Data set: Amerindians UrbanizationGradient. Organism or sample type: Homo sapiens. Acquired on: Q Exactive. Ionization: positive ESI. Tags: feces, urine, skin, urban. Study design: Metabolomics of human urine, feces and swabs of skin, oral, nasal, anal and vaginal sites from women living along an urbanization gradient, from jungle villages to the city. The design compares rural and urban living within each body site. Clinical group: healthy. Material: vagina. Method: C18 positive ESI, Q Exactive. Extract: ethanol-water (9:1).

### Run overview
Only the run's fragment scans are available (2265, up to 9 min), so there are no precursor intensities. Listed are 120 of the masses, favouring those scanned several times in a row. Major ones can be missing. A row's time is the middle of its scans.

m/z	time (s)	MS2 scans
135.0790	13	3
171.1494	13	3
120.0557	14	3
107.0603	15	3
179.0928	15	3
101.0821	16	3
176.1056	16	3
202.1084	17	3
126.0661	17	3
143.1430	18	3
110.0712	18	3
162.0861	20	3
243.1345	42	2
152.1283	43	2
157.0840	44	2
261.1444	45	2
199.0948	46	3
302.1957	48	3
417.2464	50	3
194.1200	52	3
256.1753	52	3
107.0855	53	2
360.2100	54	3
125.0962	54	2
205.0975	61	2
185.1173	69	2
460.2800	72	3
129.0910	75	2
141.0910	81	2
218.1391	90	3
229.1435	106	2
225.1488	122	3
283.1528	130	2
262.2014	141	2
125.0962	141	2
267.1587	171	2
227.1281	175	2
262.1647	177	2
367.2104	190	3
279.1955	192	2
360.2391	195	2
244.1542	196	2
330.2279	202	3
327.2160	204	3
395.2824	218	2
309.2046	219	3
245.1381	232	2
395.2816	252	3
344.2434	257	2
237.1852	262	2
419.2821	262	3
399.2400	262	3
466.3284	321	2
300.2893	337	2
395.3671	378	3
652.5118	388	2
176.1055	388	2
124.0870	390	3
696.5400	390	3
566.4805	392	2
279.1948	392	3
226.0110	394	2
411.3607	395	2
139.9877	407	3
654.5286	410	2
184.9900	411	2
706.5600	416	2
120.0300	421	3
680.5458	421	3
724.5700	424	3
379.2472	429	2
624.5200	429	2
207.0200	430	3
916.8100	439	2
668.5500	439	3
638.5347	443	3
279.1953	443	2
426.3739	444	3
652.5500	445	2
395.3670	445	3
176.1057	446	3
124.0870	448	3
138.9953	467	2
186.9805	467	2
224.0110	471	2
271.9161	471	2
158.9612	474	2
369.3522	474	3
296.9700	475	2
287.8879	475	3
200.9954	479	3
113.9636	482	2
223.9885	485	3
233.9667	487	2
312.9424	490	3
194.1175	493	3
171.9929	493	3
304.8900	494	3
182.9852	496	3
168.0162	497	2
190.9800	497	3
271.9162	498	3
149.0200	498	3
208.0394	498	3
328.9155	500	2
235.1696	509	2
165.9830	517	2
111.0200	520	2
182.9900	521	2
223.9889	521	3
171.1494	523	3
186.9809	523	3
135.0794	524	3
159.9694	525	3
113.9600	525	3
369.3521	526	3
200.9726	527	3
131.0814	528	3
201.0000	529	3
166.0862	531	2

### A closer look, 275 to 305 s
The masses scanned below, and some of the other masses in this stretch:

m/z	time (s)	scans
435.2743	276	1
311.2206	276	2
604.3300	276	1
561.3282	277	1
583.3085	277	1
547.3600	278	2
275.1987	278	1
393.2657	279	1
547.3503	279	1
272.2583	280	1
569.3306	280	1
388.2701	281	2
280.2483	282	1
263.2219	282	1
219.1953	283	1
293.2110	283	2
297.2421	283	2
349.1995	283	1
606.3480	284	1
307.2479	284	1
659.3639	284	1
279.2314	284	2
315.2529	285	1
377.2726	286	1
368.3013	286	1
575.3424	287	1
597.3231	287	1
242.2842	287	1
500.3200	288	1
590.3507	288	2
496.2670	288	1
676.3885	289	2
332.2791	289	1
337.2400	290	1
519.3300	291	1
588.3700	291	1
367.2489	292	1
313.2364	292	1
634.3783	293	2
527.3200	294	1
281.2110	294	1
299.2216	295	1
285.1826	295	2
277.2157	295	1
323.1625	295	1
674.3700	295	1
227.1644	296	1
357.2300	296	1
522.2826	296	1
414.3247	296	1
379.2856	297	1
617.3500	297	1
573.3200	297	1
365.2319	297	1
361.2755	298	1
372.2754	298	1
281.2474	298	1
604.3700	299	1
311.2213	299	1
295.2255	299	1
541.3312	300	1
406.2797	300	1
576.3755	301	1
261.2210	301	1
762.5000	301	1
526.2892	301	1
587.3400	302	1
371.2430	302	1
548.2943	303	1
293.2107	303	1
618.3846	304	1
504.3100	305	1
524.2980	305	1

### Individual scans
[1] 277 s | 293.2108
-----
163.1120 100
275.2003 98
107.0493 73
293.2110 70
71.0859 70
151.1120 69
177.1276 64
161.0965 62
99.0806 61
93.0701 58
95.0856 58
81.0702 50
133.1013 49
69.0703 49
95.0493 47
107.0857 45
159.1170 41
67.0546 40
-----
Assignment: Composition C18H29O3+; not identified further. Confidence 1.00.
Fragment ions: 293.2110: C18H29O3+ (precursor); 275.2003: C18H27O2+; 177.1276: C12H17O+; 163.1120: C11H15O+; 161.0965: C11H13O+; 159.1170: C12H15+; 151.1120: C10H15O+; 107.0857: C8H11+; 107.0493: C7H7O+; 99.0806: C6H11O+; 95.0856: C7H11+; 95.0493: C6H7O+; 93.0701: C7H9+; 81.0702: C6H9+; 71.0859: C5H11+; 69.0703: C5H9+; 67.0546: C5H7+

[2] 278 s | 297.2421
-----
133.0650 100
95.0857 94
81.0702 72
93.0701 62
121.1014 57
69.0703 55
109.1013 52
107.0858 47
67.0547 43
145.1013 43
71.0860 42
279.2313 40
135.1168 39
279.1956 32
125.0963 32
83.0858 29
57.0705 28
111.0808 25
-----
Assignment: Composition C18H33O3+; not identified further. Confidence 1.00.
Fragment ions: 279.2313: C18H31O2+; 145.1013: C11H13+; 135.1168: C10H15+; 133.0650: C9H9O+; 111.0808: C7H11O+; 109.1013: C8H13+; 107.0858: C8H11+; 95.0857: C7H11+; 93.0701: C7H9+; 83.0858: C6H11+; 81.0702: C6H9+; 71.0860: C5H11+; 69.0703: C5H9+; 67.0547: C5H7+; 57.0705: C4H9+

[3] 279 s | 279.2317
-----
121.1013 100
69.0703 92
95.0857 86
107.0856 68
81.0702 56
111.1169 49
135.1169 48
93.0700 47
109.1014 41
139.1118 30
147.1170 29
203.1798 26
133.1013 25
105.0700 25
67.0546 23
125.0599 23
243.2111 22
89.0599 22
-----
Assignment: Composition C18H31O2+; not identified further. Confidence 1.00. Class: Fatty Acyls.
Fragment ions: 243.2111: C18H27+; 203.1798: C15H23+; 147.1170: C11H15+; 139.1118: C9H15O+; 135.1169: C10H15+; 125.0599: C7H9O2+; 111.1169: C8H15+; 109.1014: C8H13+; 107.0856: C8H11+; 105.0700: C8H9+; 95.0857: C7H11+; 93.0700: C7H9+; 81.0702: C6H9+; 69.0703: C5H9+; 67.0546: C5H7+

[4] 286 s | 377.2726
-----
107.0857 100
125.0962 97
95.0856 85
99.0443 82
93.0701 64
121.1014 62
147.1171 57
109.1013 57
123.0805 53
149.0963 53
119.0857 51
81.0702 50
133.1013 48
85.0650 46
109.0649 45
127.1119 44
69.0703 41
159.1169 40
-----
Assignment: C20H41O4S+ fits the precursor's mass; [M+H]+ of C20H40O4S. Structure not assigned.
Fragment ions: 159.1169: C12H15+; 149.0963: C10H13O+; 147.1171: C11H15+; 127.1119: C8H15O+; 119.0857: C9H11+; 109.1013: C8H13+; 109.0649: C7H9O+; 107.0857: C8H11+; 99.0443: C5H7O2+; 95.0856: C7H11+; 93.0701: C7H9+; 85.0650: C5H9O+; 81.0702: C6H9+; 69.0703: C5H9+

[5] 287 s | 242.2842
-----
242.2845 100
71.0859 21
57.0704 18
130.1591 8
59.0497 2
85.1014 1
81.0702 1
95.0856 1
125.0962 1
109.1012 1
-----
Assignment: Composition C16H36N+; not identified further. Confidence 1.00. Class: Organonitrogen compounds.
Fragment ions: 242.2845: C16H36N+ (precursor); 130.1591: C8H20N+; 85.1014: C6H13+; 71.0859: C5H11+; 57.0704: C4H9+

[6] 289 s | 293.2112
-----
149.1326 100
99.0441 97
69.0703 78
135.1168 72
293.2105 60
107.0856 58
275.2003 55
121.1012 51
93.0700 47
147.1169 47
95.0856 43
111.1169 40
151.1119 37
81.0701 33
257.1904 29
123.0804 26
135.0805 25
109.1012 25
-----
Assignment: Composition C18H29O3+; not identified further. Confidence 1.00.
Fragment ions: 293.2105: C18H29O3+ (precursor); 275.2003: C18H27O2+; 257.1904: C18H25O+; 151.1119: C10H15O+; 149.1326: C11H17+; 147.1169: C11H15+; 135.1168: C10H15+; 135.0805: C9H11O+; 111.1169: C8H15+; 109.1012: C8H13+; 107.0856: C8H11+; 99.0441: C5H7O2+; 95.0856: C7H11+; 93.0700: C7H9+; 81.0701: C6H9+; 69.0703: C5H9+

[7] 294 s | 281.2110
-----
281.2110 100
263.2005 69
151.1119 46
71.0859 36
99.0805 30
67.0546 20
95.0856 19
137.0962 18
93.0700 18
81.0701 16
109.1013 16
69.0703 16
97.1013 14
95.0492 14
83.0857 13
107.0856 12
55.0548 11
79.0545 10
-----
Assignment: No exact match. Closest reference: FA 18:2;O3 ([M+H-2H2O]+ 293.2111), shifted by -12.0000 (-C). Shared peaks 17, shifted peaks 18. Ion formula C17H29O3+. The formula is firmer than the structure.
Fragment ions: 281.2110: C17H29O3+ (precursor); 263.2005: C17H27O2+; 151.1119: C10H15O+; 137.0962: C9H13O+; 109.1013: C8H13+; 107.0856: C8H11+; 97.1013: C7H13+; 95.0856: C7H11+; 95.0492: C6H7O+; 93.0700: C7H9+; 83.0857: C6H11+; 81.0701: C6H9+; 79.0545: C6H7+; 71.0859: C5H11+; 69.0703: C5H9+; 67.0546: C5H7+; 55.0548: C4H7+

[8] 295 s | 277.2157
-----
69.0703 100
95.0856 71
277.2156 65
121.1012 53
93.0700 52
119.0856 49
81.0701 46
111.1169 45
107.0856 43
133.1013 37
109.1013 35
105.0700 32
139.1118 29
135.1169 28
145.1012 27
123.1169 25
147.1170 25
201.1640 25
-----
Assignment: Composition C18H29O2+; not identified further. Confidence 1.00.
Fragment ions: 277.2156: C18H29O2+ (precursor); 201.1640: C15H21+; 147.1170: C11H15+; 145.1012: C11H13+; 139.1118: C9H15O+; 135.1169: C10H15+; 123.1169: C9H15+; 119.0856: C9H11+; 111.1169: C8H15+; 109.1013: C8H13+; 107.0856: C8H11+; 105.0700: C8H9+; 95.0856: C7H11+; 93.0700: C7H9+; 81.0701: C6H9+; 69.0703: C5H9+

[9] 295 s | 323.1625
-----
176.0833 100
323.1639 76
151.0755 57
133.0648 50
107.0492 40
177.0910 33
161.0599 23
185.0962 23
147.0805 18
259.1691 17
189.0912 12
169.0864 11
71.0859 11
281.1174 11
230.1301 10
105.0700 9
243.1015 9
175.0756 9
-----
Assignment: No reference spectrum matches. Tentative formulas, best first: C19H24NaO3+, score 0.10. Small ions: 105.0700 C8H9+, 71.0859 C5H11+.

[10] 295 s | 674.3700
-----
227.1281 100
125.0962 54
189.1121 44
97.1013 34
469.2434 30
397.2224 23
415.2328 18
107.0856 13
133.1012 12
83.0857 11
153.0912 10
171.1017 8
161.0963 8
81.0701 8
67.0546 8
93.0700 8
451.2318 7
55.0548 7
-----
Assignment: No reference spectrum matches. Tentative formulas, best first: C40H52NO8+, score 0.25; C31H57NNaO13+, score 0.09. Small ions: 107.0856 C8H11+, 97.1013 C7H13+, 93.0700 C7H9+, 83.0857 C6H11+, 81.0701 C6H9+, 67.0546 C5H7+, 55.0548 C4H7+.

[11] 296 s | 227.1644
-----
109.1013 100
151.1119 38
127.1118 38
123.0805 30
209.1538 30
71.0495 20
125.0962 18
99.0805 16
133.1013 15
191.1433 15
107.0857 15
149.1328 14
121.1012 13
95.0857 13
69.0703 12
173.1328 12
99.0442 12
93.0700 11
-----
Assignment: Likely formula C13H22O3 ([M+H]+, ion C13H23O3+). Confidence 0.88.
Fragment ions: 209.1538: C13H21O2+; 191.1433: C13H19O+; 173.1328: C13H17+; 151.1119: C10H15O+; 149.1328: C11H17+; 127.1118: C8H15O+; 109.1013: C8H13+; 107.0857: C8H11+; 99.0805: C6H11O+; 99.0442: C5H7O2+; 95.0857: C7H11+; 93.0700: C7H9+; 71.0495: C4H7O+; 69.0703: C5H9+
Chance of each structure for C13H22O3 [M+H]+: 6,6-dimethyl-2,5,10-undecanetrione, CC(=O)CCCC(C)(C)C(=O)CCC(C)=O: 0.19; none of these: 0.81

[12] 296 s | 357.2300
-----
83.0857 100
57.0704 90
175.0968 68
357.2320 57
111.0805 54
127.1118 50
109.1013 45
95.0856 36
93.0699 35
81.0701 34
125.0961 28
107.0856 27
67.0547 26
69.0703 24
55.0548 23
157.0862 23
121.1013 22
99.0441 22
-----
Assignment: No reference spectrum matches. No confident formula. Small ions: 157.0862 C8H13O3+, 109.1013 C8H13+, 107.0856 C8H11+, 95.0856 C7H11+, 93.0699 C7H9+, 83.0857 C6H11+, 81.0701 C6H9+, 69.0703 C5H9+, 67.0547 C5H7+, 57.0704 C4H9+, 55.0548 C4H7+.

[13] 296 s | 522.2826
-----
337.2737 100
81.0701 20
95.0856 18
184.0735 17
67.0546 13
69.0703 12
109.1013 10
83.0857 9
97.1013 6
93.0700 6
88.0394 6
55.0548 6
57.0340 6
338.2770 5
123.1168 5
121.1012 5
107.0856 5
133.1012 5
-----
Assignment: Tentatively the lipid LPS 18:2 (C24H44NO9P, [M+H]+). Confidence 0.52.
Fragment ions: 337.2737: C21H37O3+; 184.0735: C5H15NO4P+; 123.1168: C9H15+; 109.1013: C8H13+; 107.0856: C8H11+; 97.1013: C7H13+; 95.0856: C7H11+; 93.0700: C7H9+; 88.0394: C3H6NO2+; 83.0857: C6H11+; 81.0701: C6H9+; 69.0703: C5H9+; 67.0546: C5H7+; 57.0340: C3H5O+; 55.0548: C4H7+

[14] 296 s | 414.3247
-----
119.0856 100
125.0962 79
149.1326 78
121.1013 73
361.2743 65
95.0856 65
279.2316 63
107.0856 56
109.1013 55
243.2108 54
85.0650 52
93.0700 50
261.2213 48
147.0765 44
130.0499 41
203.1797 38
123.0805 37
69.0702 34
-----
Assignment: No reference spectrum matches. No confident formula. Small ions: 149.1326 C11H17+, 147.0765 C5H11N2O3+, 130.0499 C5H8NO3+, 119.0856 C9H11+, 109.1013 C8H13+, 107.0856 C8H11+, 95.0856 C7H11+, 93.0700 C7H9+, 85.0650 C5H9O+, 69.0702 C5H9+.

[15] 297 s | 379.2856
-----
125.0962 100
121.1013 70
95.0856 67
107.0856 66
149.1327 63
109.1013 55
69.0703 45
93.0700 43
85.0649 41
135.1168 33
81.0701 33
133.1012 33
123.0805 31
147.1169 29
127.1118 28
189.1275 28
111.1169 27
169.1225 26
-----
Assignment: Best ion formula, uncertain: C23H39O4+. A better scan would help confirm this. Confidence 0.75.
Fragment ions: 189.1275: C13H17O+; 169.1225: C10H17O2+; 149.1327: C11H17+; 147.1169: C11H15+; 135.1168: C10H15+; 127.1118: C8H15O+; 111.1169: C8H15+; 109.1013: C8H13+; 107.0856: C8H11+; 95.0856: C7H11+; 93.0700: C7H9+; 85.0649: C5H9O+; 81.0701: C6H9+; 69.0703: C5H9+

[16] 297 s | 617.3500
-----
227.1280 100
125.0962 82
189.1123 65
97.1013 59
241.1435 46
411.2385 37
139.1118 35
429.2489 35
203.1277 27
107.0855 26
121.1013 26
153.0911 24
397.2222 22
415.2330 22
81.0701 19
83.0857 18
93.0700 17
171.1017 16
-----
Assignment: Best ion formula, uncertain: C31H53O12+.
Fragment ions: 429.2489: C22H37O8+; 415.2330: C21H35O8+; 411.2385: C22H35O7+; 397.2222: C21H33O7+; 241.1435: C13H21O4+; 227.1280: C12H19O4+; 203.1277: C10H19O4+; 189.1123: C9H17O4+; 171.1017: C9H15O3+; 153.0911: C9H13O2+; 139.1118: C9H15O+; 107.0855: C8H11+; 97.1013: C7H13+; 93.0700: C7H9+; 83.0857: C6H11+; 81.0701: C6H9+

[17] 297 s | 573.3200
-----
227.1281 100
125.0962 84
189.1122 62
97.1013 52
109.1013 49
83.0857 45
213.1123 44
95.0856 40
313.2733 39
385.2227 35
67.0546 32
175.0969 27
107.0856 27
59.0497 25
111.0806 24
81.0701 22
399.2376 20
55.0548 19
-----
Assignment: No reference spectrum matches. Tentative formulas, best first: C29H50O9P+, score 0.27. Small ions: 111.0806 C7H11O+, 109.1013 C8H13+, 107.0856 C8H11+, 97.1013 C7H13+, 95.0856 C7H11+, 83.0857 C6H11+, 81.0701 C6H9+, 67.0546 C5H7+, 59.0497 C3H7O+, 55.0548 C4H7+.

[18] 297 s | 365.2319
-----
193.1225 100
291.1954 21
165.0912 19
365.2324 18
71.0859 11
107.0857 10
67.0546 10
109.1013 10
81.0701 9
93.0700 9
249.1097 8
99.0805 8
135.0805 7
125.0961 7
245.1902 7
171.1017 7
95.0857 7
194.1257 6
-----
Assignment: Likely formula C21H32O5 ([M+H]+, ion C21H33O5+). A better scan would help confirm this. Confidence 0.84.
Fragment ions: 365.2324: C21H33O5+ (precursor); 291.1954: C18H27O3+; 245.1902: C17H25O+; 193.1225: C12H17O2+; 171.1017: C9H15O3+; 165.0912: C10H13O2+; 135.0805: C9H11O+; 109.1013: C8H13+; 107.0857: C8H11+; 99.0805: C6H11O+; 95.0857: C7H11+; 93.0700: C7H9+; 81.0701: C6H9+; 71.0859: C5H11+; 67.0546: C5H7+
Chance of each structure for C21H32O5 [M+H]+: CC(C)=CCC(O)C1(O)C(O)=C(C(=O)CC(C)C)C(=O)C1CC=C(C)C: 0.20; CCC(C)C(=O)C1=C(O)C(O)(C(O)CC=C(C)C)C(CC=C(C)C)C1=O: 0.10; CC(C)=CCC1=C(O)C(O)(CCC(C)C)C(=O)C(C(=O)CC(C)C)=C1O: 0.03; none of these: 0.67

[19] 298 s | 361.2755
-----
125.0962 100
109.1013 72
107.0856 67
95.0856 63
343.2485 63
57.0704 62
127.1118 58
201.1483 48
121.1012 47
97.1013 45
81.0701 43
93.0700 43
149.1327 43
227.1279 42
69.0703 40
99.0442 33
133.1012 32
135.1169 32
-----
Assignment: Best ion formula, uncertain: C23H37O3+. A better scan would help confirm this. Confidence 0.85.
Fragment ions: 201.1483: C11H21O3+; 149.1327: C11H17+; 135.1169: C10H15+; 127.1118: C8H15O+; 109.1013: C8H13+; 107.0856: C8H11+; 99.0442: C5H7O2+; 97.1013: C7H13+; 95.0856: C7H11+; 93.0700: C7H9+; 81.0701: C6H9+; 69.0703: C5H9+; 57.0704: C4H9+

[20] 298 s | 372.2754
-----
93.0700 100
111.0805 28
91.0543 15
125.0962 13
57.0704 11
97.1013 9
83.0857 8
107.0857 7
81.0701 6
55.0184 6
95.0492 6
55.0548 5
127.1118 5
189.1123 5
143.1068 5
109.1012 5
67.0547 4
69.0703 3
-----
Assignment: Likely formula C20H34O5 ([M+NH4]+, ion C20H38NO5+). Confidence 0.86.
Fragment ions: 189.1123: C9H17O4+; 143.1068: C8H15O2+; 127.1118: C8H15O+; 111.0805: C7H11O+; 109.1012: C8H13+; 107.0857: C8H11+; 97.1013: C7H13+; 95.0492: C6H7O+; 93.0700: C7H9+; 91.0543: C7H7+; 83.0857: C6H11+; 81.0701: C6H9+; 67.0547: C5H7+; 57.0704: C4H9+; 55.0548: C4H7+; 55.0184: C3H3O+

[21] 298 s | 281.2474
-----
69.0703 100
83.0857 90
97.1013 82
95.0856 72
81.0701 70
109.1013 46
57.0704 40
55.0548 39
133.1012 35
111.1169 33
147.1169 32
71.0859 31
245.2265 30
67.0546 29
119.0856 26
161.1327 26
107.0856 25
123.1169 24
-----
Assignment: Composition C18H33O2+; not identified further. Confidence 1.00. Class: Fatty Acyls.
Fragment ions: 245.2265: C18H29+; 147.1169: C11H15+; 123.1169: C9H15+; 119.0856: C9H11+; 111.1169: C8H15+; 109.1013: C8H13+; 107.0856: C8H11+; 97.1013: C7H13+; 95.0856: C7H11+; 83.0857: C6H11+; 81.0701: C6H9+; 71.0859: C5H11+; 69.0703: C5H9+; 67.0546: C5H7+; 57.0704: C4H9+; 55.0548: C4H7+

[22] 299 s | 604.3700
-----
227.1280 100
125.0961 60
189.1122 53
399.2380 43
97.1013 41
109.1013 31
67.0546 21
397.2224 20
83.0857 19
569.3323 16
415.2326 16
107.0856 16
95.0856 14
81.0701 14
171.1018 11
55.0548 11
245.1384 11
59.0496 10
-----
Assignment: Best ion formula, uncertain: C30H54NO11+.
Fragment ions: 569.3323: C30H49O10+; 415.2326: C21H35O8+; 399.2380: C21H35O7+; 397.2224: C21H33O7+; 245.1384: C12H21O5+; 227.1280: C12H19O4+; 189.1122: C9H17O4+; 171.1018: C9H15O3+; 109.1013: C8H13+; 107.0856: C8H11+; 97.1013: C7H13+; 95.0856: C7H11+; 83.0857: C6H11+; 81.0701: C6H9+; 67.0546: C5H7+; 59.0496: C3H7O+; 55.0548: C4H7+

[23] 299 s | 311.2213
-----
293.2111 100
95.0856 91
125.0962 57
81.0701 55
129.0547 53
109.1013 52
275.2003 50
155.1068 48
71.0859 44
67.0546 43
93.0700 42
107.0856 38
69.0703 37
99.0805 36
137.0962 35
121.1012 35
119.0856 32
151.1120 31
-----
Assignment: Composition C18H31O4+; not identified further. Confidence 1.00.
Fragment ions: 293.2111: C18H29O3+; 275.2003: C18H27O2+; 155.1068: C9H15O2+; 151.1120: C10H15O+; 137.0962: C9H13O+; 129.0547: C6H9O3+; 119.0856: C9H11+; 109.1013: C8H13+; 107.0856: C8H11+; 99.0805: C6H11O+; 95.0856: C7H11+; 93.0700: C7H9+; 81.0701: C6H9+; 71.0859: C5H11+; 69.0703: C5H9+; 67.0546: C5H7+

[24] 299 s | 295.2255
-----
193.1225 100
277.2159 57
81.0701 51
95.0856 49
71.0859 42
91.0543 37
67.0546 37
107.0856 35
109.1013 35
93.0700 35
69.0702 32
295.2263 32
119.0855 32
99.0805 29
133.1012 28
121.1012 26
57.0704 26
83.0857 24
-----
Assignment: Composition C18H31O3+; not identified further. Confidence 1.00.
Fragment ions: 295.2263: C18H31O3+ (precursor); 277.2159: C18H29O2+; 193.1225: C12H17O2+; 119.0855: C9H11+; 109.1013: C8H13+; 107.0856: C8H11+; 99.0805: C6H11O+; 95.0856: C7H11+; 93.0700: C7H9+; 91.0543: C7H7+; 83.0857: C6H11+; 81.0701: C6H9+; 71.0859: C5H11+; 69.0702: C5H9+; 67.0546: C5H7+; 57.0704: C4H9+

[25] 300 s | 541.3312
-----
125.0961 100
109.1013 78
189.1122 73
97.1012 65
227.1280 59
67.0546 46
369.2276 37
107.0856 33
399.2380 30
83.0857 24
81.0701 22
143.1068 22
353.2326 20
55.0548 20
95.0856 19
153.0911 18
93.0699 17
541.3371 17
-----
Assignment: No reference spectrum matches. No confident formula. Small ions: 109.1013 C8H13+, 107.0856 C8H11+, 97.1012 C7H13+, 95.0856 C7H11+, 93.0699 C7H9+, 83.0857 C6H11+, 81.0701 C6H9+, 67.0546 C5H7+, 55.0548 C4H7+.

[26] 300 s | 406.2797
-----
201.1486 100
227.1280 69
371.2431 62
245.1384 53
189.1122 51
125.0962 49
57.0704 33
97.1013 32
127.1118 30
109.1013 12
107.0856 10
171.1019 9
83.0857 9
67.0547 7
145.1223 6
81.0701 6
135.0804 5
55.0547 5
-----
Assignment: Best ion formula, uncertain: C20H40NO7+.
Fragment ions: 371.2431: C20H35O6+; 245.1384: C12H21O5+; 201.1486: C11H21O3+; 189.1122: C9H17O4+; 171.1019: C9H15O3+; 145.1223: C8H17O2+; 135.0804: C9H11O+; 127.1118: C8H15O+; 109.1013: C8H13+; 107.0856: C8H11+; 97.1013: C7H13+; 83.0857: C6H11+; 81.0701: C6H9+; 67.0547: C5H7+; 57.0704: C4H9+; 55.0547: C4H7+

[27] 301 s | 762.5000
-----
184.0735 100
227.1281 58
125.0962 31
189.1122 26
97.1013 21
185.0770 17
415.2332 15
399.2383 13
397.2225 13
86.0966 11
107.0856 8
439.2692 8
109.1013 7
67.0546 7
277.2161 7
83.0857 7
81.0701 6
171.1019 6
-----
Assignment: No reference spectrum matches. No confident formula. Small ions: 171.1019 C9H15O3+, 109.1013 C8H13+, 107.0856 C8H11+, 97.1013 C7H13+, 86.0966 C5H12N+, 83.0857 C6H11+, 81.0701 C6H9+, 67.0546 C5H7+.

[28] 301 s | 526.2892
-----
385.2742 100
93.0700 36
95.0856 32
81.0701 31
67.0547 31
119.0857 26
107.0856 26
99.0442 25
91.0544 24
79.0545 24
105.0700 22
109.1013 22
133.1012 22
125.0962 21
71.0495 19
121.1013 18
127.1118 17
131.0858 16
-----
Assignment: Likely the lipid LPE 22:6 (C27H44NO7P, [M+H]+). Confidence 0.82.
Fragment ions: 385.2742: C25H37O3+; 131.0858: C10H11+; 127.1118: C8H15O+; 119.0857: C9H11+; 109.1013: C8H13+; 107.0856: C8H11+; 105.0700: C8H9+; 99.0442: C5H7O2+; 95.0856: C7H11+; 93.0700: C7H9+; 91.0544: C7H7+; 81.0701: C6H9+; 79.0545: C6H7+; 71.0495: C4H7O+; 67.0547: C5H7+

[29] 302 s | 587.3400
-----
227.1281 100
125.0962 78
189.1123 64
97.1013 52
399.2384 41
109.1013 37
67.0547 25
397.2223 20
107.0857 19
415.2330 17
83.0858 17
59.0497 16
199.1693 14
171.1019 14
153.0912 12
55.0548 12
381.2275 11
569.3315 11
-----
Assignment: Best ion formula, uncertain: C30H51O11+.
Fragment ions: 569.3315: C30H49O10+; 415.2330: C21H35O8+; 399.2384: C21H35O7+; 397.2223: C21H33O7+; 381.2275: C21H33O6+; 227.1281: C12H19O4+; 199.1693: C12H23O2+; 189.1123: C9H17O4+; 171.1019: C9H15O3+; 153.0912: C9H13O2+; 109.1013: C8H13+; 107.0857: C8H11+; 97.1013: C7H13+; 83.0858: C6H11+; 67.0547: C5H7+; 59.0497: C3H7O+; 55.0548: C4H7+

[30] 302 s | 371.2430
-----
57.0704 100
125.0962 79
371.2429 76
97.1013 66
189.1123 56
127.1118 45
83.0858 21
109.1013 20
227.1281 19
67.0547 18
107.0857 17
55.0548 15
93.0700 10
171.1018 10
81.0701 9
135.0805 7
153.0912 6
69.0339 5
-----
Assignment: Best ion formula, uncertain: C20H35O6+. Confidence 0.88.
Fragment ions: 371.2429: C20H35O6+ (precursor); 227.1281: C12H19O4+; 189.1123: C9H17O4+; 171.1018: C9H15O3+; 153.0912: C9H13O2+; 135.0805: C9H11O+; 127.1118: C8H15O+; 109.1013: C8H13+; 107.0857: C8H11+; 97.1013: C7H13+; 93.0700: C7H9+; 83.0858: C6H11+; 81.0701: C6H9+; 69.0339: C4H5O+; 67.0547: C5H7+; 57.0704: C4H9+; 55.0548: C4H7+

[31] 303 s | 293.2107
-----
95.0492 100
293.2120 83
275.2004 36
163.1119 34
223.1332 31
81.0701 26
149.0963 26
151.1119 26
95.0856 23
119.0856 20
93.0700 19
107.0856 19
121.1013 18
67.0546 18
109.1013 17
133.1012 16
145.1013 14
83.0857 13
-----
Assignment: Composition C18H29O3+; not identified further. Confidence 1.00.
Fragment ions: 293.2120: C18H29O3+ (precursor); 275.2004: C18H27O2+; 223.1332: C13H19O3+; 163.1119: C11H15O+; 151.1119: C10H15O+; 149.0963: C10H13O+; 145.1013: C11H13+; 119.0856: C9H11+; 109.1013: C8H13+; 107.0856: C8H11+; 95.0856: C7H11+; 95.0492: C6H7O+; 93.0700: C7H9+; 83.0857: C6H11+; 81.0701: C6H9+; 67.0546: C5H7+

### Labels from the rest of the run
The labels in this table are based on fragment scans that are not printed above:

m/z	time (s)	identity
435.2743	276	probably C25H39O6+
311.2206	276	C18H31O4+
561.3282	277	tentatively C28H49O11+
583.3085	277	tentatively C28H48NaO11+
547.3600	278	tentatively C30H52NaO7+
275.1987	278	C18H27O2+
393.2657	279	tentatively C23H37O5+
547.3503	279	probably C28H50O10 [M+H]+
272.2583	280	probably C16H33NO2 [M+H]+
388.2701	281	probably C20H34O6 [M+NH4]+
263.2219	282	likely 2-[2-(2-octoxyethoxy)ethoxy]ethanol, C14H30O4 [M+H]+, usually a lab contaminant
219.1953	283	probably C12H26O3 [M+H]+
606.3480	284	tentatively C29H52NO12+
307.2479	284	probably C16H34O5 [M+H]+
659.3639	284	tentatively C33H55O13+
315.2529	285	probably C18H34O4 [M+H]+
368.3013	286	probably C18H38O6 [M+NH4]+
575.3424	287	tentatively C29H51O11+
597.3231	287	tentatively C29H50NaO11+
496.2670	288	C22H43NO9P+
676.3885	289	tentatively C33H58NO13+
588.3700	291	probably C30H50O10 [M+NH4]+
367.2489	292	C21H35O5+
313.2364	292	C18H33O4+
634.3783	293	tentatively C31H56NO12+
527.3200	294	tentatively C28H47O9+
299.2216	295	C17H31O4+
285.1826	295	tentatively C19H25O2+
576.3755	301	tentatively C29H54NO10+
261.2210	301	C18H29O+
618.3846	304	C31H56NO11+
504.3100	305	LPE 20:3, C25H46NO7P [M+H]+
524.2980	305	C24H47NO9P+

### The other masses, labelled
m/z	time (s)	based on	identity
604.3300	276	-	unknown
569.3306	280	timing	probably [M+Na]+ of the molecule that gives 547.3503 (C28H50O10)
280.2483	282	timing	probably [M+NH4]+ of the molecule that gives 263.2219 (likely 2-[2-(2-octoxyethoxy)ethoxy]ethanol), usually a lab contaminant
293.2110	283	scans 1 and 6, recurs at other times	C18H29O3+ (perhaps background, or a peak's tail)
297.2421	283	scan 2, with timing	probably [M+H-H2O]+ of the molecule that gives 315.2529 (C18H34O4)
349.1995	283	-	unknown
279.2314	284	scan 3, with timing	probably [M+H-2H2O]+ of the molecule that gives 315.2529 (C18H34O4)
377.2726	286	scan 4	probably C20H40O4S [M+H]+
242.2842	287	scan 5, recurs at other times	C16H36N+ (perhaps background, or a peak's tail)
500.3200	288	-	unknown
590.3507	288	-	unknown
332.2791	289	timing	probably [M+NH4]+ of the molecule that gives 315.2529 (C18H34O4)
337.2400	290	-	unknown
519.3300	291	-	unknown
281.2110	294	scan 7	C17H29O3+
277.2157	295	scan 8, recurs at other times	C18H29O2+ (perhaps background, or a peak's tail)
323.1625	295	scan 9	unknown
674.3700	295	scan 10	unknown
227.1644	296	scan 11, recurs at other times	probably C13H22O3 [M+H]+ (perhaps background, or a peak's tail)
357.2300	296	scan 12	unknown
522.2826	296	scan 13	tentatively LPS 18:2, C24H44NO9P [M+H]+
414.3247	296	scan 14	unknown
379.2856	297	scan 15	tentatively C23H39O4+
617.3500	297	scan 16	tentatively C31H53O12+
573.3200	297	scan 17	unknown
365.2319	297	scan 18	probably C21H32O5 [M+H]+
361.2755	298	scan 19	tentatively C23H37O3+
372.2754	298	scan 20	probably C20H34O5 [M+NH4]+
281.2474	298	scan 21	C18H33O2+
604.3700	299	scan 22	tentatively C30H54NO11+
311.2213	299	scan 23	C18H31O4+
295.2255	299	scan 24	C18H31O3+
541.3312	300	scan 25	unknown
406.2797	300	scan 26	tentatively C20H40NO7+
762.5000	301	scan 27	unknown
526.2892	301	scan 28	likely LPE 22:6, C27H44NO7P [M+H]+
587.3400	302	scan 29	tentatively C30H51O11+
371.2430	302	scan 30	tentatively C20H35O6+
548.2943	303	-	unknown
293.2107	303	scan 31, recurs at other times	C18H29O3+ (perhaps background, or a peak's tail)

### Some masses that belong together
- At 279 s, 2 masses probably come from one molecule, C28H50O10: 547.3503 [M+H]+ and 569.3306 [M+Na]+.
- At 282 s, 2 masses probably come from one molecule, likely 2-[2-(2-octoxyethoxy)ethoxy]ethanol (C14H30O4), usually a lab contaminant: 263.2219 [M+H]+ and 280.2483 [M+NH4]+.
- At 285 s, 4 masses probably come from one molecule, C18H34O4: 315.2529 [M+H]+, 332.2791 [M+NH4]+, 297.2421 [M+H-H2O]+ and 279.2314 [M+H-2H2O]+.